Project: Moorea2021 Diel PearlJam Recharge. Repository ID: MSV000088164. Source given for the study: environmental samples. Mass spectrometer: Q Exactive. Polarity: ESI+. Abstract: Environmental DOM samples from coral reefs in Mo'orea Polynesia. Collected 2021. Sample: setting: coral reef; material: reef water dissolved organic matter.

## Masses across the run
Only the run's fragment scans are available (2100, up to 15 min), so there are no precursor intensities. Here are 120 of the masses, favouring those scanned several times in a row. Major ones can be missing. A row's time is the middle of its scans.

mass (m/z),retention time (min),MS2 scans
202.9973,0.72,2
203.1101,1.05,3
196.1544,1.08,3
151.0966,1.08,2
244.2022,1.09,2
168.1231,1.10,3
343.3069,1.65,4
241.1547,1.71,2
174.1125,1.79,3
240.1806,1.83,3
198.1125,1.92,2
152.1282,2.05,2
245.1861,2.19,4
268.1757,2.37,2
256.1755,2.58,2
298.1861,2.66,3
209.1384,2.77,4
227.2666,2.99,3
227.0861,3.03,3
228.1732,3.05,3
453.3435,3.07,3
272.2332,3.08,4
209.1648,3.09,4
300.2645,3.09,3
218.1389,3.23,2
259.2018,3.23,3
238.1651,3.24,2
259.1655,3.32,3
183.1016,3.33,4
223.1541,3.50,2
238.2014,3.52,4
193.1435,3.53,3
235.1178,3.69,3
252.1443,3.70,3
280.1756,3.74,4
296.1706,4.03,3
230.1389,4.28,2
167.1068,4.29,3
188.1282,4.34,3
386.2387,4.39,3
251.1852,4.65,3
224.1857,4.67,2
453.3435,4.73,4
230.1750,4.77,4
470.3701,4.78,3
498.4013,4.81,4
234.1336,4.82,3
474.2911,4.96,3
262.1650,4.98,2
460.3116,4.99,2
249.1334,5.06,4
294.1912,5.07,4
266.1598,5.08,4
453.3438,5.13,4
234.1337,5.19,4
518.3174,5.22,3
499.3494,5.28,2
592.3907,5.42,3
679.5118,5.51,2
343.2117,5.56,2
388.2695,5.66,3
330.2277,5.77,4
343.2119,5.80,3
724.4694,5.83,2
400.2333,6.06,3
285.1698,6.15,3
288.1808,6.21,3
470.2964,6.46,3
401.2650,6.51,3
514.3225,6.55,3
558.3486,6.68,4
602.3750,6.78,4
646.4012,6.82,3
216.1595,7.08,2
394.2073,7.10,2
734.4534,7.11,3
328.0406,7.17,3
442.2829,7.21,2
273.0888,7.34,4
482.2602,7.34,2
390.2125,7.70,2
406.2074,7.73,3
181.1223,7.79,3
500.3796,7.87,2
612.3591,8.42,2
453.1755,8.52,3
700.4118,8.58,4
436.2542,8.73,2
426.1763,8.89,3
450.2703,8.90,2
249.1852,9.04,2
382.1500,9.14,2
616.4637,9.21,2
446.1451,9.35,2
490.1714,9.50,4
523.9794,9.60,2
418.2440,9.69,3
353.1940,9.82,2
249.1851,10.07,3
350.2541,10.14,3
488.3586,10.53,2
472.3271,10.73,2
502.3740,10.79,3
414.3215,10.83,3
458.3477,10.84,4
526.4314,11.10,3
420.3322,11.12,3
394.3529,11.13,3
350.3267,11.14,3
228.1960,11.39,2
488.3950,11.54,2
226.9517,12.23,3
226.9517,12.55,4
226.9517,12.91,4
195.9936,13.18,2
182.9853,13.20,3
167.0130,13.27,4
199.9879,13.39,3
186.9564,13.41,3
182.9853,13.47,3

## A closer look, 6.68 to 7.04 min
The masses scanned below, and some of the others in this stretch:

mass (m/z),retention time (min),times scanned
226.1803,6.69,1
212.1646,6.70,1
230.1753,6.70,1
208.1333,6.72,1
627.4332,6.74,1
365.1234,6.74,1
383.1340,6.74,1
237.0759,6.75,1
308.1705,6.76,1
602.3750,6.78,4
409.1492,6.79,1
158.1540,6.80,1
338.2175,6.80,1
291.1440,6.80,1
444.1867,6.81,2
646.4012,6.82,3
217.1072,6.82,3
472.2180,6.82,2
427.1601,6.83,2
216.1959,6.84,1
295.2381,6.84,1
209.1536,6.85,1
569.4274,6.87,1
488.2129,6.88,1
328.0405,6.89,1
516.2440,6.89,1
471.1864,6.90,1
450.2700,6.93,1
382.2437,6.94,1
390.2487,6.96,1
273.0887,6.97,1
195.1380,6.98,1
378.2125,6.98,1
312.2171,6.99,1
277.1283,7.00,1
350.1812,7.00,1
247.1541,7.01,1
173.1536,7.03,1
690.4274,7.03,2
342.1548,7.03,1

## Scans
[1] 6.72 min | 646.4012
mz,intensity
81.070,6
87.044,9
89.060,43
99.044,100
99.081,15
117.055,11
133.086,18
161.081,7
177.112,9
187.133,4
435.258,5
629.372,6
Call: Fragment formulas: 177.112 C8H17O4+, 133.086 C6H13O3+, 117.055 C5H9O3+, 99.081 C6H11O+, 99.044 C5H7O2+, 89.060 C4H9O2+. Likely formula C29H56O14 ([M+NH4]+, ion C29H60NO14+). Confidence 0.99. Likely class: Carboxylic acids and derivatives.
Chance of each structure for C29H56O14 [M+NH4]+:
  21% C#CCOCCOCCOCCOCCOCCOCCOCCOCCOCCOCCOCCOCCOCCO
  79% not listed

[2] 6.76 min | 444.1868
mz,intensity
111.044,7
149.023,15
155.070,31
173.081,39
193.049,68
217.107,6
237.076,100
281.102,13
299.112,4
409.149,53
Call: Fragment formulas: 409.149 C20H25O9+, 237.076 C12H13O5+, 193.049 C10H9O4+, 173.081 C8H13O4+. Likely formula C20H26O10 ([M+NH4]+, ion C20H30NO10+). Confidence 0.93.

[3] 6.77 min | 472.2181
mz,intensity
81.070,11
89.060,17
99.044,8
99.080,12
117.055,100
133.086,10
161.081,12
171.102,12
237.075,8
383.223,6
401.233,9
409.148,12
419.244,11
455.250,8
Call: Peaks explained: 171.102 C9H15O3+, 117.055 C5H9O3+, 99.080 C6H11O+, 89.060 C4H9O2+. Likely formula C22H30O10 ([M+NH4]+, ion C22H34NO10+). Confidence 0.80.

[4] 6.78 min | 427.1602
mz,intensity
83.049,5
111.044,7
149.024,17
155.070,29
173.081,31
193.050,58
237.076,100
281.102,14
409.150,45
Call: Elutes with scan 2, and together they fit one molecule, C20H26O10, as [M+NH4]+ there and [M+H]+ here. That would make the ion C20H27O10+.

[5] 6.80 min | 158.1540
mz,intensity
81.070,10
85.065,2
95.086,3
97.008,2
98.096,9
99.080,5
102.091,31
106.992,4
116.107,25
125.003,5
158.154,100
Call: Neutral losses: C3H6 to 116.107, C4H8 to 102.091, C3H9N to 99.080. Assigned ions: 116.107 C6H14NO+, 102.091 C5H12NO+, 99.080 C6H11O+, 98.096 C6H12N+, 95.086 C7H11+, 81.070 C6H9+. Likely formula C9H19NO ([M+H]+, ion C9H20NO+). Confidence 0.86.

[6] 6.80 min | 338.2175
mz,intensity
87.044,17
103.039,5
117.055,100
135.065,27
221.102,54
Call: Assigned product ions: 221.102 C9H17O6+, 135.065 C5H11O4+, 117.055 C5H9O3+, 87.044 C4H7O2+. Likely formula C15H28O7 ([M+NH4]+, ion C15H32NO7+). Confidence 0.99. Likely class: Carboxylic acids and derivatives.

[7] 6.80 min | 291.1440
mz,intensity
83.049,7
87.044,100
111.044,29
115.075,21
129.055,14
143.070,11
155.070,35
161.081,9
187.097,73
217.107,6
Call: Assigned ions: 187.097 C9H15O4+, 155.070 C8H11O3+, 111.044 C6H7O2+, 87.044 C4H7O2+. Likely formula C13H22O7 ([M+H]+, ion C13H23O7+). Confidence 0.98.

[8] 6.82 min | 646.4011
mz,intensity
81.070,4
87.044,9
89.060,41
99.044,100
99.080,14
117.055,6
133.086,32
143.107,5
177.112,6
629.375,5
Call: Peaks explained: 99.044 C5H7O2+, 89.060 C4H9O2+. Likely formula C29H56O14 ([M+NH4]+, ion C29H60NO14+). Confidence 0.99. Likely class: Carboxylic acids and derivatives.
Chance of each structure for C29H56O14 [M+NH4]+:
  21% C#CCOCCOCCOCCOCCOCCOCCOCCOCCOCCOCCOCCOCCOCCO
  79% not listed

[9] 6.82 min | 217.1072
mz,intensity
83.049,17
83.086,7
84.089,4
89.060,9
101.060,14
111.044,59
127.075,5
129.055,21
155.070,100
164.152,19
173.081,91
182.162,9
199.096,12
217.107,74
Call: Assigned ions: 173.081 C8H13O4+, 155.070 C8H11O3+, 111.044 C6H7O2+. Composition C10H17O5+; not identified further. May be an in-source fragment. Confidence 0.99.

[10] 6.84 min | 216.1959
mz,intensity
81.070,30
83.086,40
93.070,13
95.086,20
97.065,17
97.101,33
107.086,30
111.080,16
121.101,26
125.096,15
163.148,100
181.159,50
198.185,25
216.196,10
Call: Fragment formulas: 181.159 C12H21O+, 163.148 C12H19+, 97.101 C7H13+, 83.086 C6H11+. Composition C12H26NO2+; not identified further. Confidence 1.00.

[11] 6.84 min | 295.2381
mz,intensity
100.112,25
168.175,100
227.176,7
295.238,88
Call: Assigned ions: 168.175 C11H22N+, 100.112 C6H14N+. Composition C17H31N2O2+; not identified further. Confidence 0.97.

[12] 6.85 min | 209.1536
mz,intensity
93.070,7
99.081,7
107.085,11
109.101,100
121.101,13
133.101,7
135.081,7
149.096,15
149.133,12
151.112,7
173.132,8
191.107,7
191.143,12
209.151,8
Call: Fragment formulas: 149.096 C10H13O+, 109.101 C8H13+. Composition C13H21O2+; not identified further. Confidence 1.00.

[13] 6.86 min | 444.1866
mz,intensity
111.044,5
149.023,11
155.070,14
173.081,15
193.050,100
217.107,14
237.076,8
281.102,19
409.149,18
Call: Peaks explained: 409.149 C20H25O9+, 281.102 C14H17O6+, 217.107 C10H17O5+, 193.050 C10H9O4+, 173.081 C8H13O4+, 155.070 C8H11O3+. Likely formula C20H26O10 ([M+NH4]+, ion C20H30NO10+). Confidence 0.91.

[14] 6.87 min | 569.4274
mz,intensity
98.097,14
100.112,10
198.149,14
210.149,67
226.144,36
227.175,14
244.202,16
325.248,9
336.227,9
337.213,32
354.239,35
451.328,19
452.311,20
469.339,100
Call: Assigned product ions: 469.339 C24H45N4O5+, 210.149 C12H20NO2+. Likely formula C30H56N4O6 ([M+H]+, ion C30H57N4O6+). Confidence 0.80.

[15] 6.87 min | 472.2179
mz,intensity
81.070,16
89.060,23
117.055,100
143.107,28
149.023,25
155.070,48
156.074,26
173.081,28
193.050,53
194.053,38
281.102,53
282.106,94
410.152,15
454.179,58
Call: Assigned ions: 281.102 C14H17O6+, 193.050 C10H9O4+, 173.081 C8H13O4+, 155.070 C8H11O3+, 143.107 C8H15O2+, 117.055 C5H9O3+. Likely formula C22H30O10 ([M+NH4]+, ion C22H34NO10+). Confidence 0.90.

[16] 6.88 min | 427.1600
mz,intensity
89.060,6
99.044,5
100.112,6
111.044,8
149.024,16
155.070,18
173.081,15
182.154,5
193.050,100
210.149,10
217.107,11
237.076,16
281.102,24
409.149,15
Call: Elutes with scan 2, and together they fit one molecule, C20H26O10, as [M+NH4]+ there and [M+H]+ here. So this ion is probably C20H27O10+.

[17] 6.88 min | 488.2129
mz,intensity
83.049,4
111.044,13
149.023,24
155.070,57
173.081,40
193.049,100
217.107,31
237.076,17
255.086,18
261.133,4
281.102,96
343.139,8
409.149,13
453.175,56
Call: Neutral losses: H2O + NH3 to 453.175. Fragments: 281.102 C14H17O6+, 193.049 C10H9O4+, 155.070 C8H11O3+. Likely formula C22H30O11 ([M+NH4]+, ion C22H34NO11+). Confidence 0.75.

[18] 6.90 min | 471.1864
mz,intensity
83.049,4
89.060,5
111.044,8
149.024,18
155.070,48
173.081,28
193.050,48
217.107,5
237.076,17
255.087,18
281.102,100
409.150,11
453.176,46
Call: Comes out with scan 17, and together they fit one molecule, C22H30O11, as [M+NH4]+ there and [M+H]+ here. So this ion is probably C22H31O11+.

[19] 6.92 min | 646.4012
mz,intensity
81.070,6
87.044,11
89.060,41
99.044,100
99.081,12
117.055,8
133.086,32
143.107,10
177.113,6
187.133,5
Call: Assigned product ions: 143.107 C8H15O2+, 133.086 C6H13O3+, 99.081 C6H11O+, 99.044 C5H7O2+, 89.060 C4H9O2+, 87.044 C4H7O2+. Likely formula C29H56O14 ([M+NH4]+, ion C29H60NO14+). Confidence 0.99. Likely class: Carboxylic acids and derivatives.
Chance of each structure for C29H56O14 [M+NH4]+:
  21% C#CCOCCOCCOCCOCCOCCOCCOCCOCCOCCOCCOCCOCCOCCO
  79% not listed

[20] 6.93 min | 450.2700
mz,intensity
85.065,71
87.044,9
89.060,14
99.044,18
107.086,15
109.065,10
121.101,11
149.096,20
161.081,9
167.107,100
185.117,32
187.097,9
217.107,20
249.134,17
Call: Peaks explained: 185.117 C10H17O3+, 167.107 C10H15O2+, 85.065 C5H9O+. Likely formula C21H36O9 ([M+NH4]+, ion C21H40NO9+). Confidence 0.99.

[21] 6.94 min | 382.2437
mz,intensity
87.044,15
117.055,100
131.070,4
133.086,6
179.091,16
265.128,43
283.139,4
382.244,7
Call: Assigned product ions: 283.139 C11H23O8+, 265.128 C11H21O7+, 179.091 C7H15O5+, 133.086 C6H13O3+, 117.055 C5H9O3+, 87.044 C4H7O2+. Likely formula C17H32O8 ([M+NH4]+, ion C17H36NO8+). Confidence 0.98. Likely class: Carboxylic acids and derivatives.

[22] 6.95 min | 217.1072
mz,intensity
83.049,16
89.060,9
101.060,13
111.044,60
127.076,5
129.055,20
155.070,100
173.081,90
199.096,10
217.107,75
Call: Peaks explained: 173.081 C8H13O4+, 155.070 C8H11O3+, 129.055 C6H9O3+, 111.044 C6H7O2+. Composition C10H17O5+; not identified further. May be an in-source fragment. Confidence 0.99.

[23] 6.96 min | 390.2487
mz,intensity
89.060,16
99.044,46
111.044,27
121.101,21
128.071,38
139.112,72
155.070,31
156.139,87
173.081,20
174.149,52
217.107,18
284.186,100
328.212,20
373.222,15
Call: Assigned product ions: 284.186 C15H26NO4+, 174.149 C9H20NO2+, 156.139 C9H18NO+, 139.112 C9H15O+, 128.071 C6H10NO2+, 99.044 C5H7O2+. Composition C19H36NO7+; not identified further. Confidence 0.99. Likely class: Fatty Acyls.

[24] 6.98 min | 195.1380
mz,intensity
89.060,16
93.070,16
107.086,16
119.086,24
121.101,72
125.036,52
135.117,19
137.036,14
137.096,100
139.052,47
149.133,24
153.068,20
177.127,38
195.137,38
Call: Assigned product ions: 177.127 C12H17O+, 149.133 C11H17+, 137.096 C9H13O+, 135.117 C10H15+, 121.101 C9H13+, 119.086 C9H11+. Likely formula C12H18O2 ([M+H]+, ion C12H19O2+). Confidence 0.92.

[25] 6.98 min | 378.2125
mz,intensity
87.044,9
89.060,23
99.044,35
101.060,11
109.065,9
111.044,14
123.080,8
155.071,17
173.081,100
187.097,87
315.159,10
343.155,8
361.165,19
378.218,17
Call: Fragment formulas: 187.097 C9H15O4+, 173.081 C8H13O4+. Likely formula C17H28O8 ([M+NH4]+, ion C17H32NO8+). Confidence 0.95.

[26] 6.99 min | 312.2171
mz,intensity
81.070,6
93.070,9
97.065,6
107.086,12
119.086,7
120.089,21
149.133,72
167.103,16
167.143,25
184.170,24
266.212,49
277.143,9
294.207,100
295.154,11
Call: Composition C17H30NO4+; not identified further. Confidence 1.00.

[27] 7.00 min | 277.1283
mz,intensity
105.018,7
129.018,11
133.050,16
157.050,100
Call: Fragment formulas: 157.050 C7H9O4+, 133.050 C5H9O4+, 129.018 C5H5O4+, 105.018 C3H5O4+. Neutral formula C12H20O7 ([M+H]+); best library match Triethyl citrate, SMILES CCOC(=O)CC(O)(CC(=O)OCC)C(=O)OCC. Class: Organic acids and derivatives > Carboxylic acids and derivatives.

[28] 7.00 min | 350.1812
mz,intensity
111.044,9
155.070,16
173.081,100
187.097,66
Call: Assigned product ions: 187.097 C9H15O4+, 173.081 C8H13O4+, 155.070 C8H11O3+, 111.044 C6H7O2+. Likely formula C15H24O8 ([M+NH4]+, ion C15H28NO8+). Confidence 0.99. Likely class: Carboxylic acids and derivatives.

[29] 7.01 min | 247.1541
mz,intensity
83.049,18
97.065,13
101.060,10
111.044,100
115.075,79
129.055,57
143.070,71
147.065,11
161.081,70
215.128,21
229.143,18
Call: Assigned product ions: 143.070 C7H11O3+, 115.075 C6H11O2+, 111.044 C6H7O2+. Likely formula C12H22O5 ([M+H]+, ion C12H23O5+). Confidence 1.00.

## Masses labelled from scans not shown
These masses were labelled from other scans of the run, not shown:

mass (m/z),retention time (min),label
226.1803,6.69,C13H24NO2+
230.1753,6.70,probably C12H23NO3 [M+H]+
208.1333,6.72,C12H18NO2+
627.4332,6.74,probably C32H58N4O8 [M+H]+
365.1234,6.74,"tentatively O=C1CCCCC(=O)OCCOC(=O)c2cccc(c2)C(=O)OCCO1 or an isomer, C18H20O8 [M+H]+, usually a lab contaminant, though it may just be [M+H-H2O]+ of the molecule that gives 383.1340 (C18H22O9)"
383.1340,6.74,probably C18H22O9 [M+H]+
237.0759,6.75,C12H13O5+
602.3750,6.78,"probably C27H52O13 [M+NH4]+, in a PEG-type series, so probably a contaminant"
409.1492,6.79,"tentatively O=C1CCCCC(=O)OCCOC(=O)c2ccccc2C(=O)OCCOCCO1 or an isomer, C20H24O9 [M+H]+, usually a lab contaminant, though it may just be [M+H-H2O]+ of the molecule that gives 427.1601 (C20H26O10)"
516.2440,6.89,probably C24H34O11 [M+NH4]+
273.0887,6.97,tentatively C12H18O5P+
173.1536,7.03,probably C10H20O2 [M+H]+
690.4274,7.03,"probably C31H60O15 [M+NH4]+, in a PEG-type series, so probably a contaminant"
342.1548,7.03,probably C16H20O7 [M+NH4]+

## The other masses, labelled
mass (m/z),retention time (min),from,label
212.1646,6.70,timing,probably [M+H-H2O]+ of the molecule that gives 230.1753 (C12H23NO3)
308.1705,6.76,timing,probably [M+NH4]+ of the molecule that gives 291.1440 (C13H22O7)
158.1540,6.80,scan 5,probably C9H19NO [M+H]+
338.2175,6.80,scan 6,probably C15H28O7 [M+NH4]+
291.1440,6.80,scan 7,probably C13H22O7 [M+H]+
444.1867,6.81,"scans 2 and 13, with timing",probably [M+NH4]+ of the molecule that gives 427.1601 (C20H26O10)
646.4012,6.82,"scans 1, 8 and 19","probably C29H56O14 [M+NH4]+, in a PEG-type series, so probably a contaminant"
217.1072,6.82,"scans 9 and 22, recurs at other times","C10H17O5+ (perhaps background, or a peak's tail)"
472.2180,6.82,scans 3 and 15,probably C22H30O10 [M+NH4]+
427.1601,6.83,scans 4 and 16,probably C20H26O10 [M+H]+
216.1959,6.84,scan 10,C12H26NO2+
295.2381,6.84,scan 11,C17H31N2O2+
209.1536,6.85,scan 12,C13H21O2+
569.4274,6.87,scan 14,probably C30H56N4O6 [M+H]+
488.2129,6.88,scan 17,probably C22H30O11 [M+NH4]+
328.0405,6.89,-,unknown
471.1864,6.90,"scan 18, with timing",probably [M+H]+ of the molecule that gives 488.2129 (C22H30O11)
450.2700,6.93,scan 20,probably C21H36O9 [M+NH4]+
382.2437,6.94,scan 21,probably C17H32O8 [M+NH4]+
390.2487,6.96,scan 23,C19H36NO7+
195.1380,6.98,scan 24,probably C12H18O2 [M+H]+
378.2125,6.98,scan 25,probably C17H28O8 [M+NH4]+
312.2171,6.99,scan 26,C17H30NO4+
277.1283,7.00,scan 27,"putatively Triethyl citrate, C12H20O7 [M+H]+, usually a lab contaminant"
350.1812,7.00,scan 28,probably C15H24O8 [M+NH4]+
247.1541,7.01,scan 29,probably C12H22O5 [M+H]+

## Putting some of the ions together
- At 6.70 min, 2 masses probably come from one molecule, C12H23NO3: 230.1753 [M+H]+ and 212.1646 [M+H-H2O]+.
- At 6.80 min, 2 masses probably come from one molecule, C13H22O7: 291.1440 [M+H]+ and 308.1705 [M+NH4]+.
- At 6.83 min, 2 masses probably come from one molecule, C20H26O10: 427.1601 [M+H]+ and 444.1867 [M+NH4]+.
- At 6.88 min, 2 masses probably come from one molecule, C22H30O11: 488.2129 [M+NH4]+ and 471.1864 [M+H]+.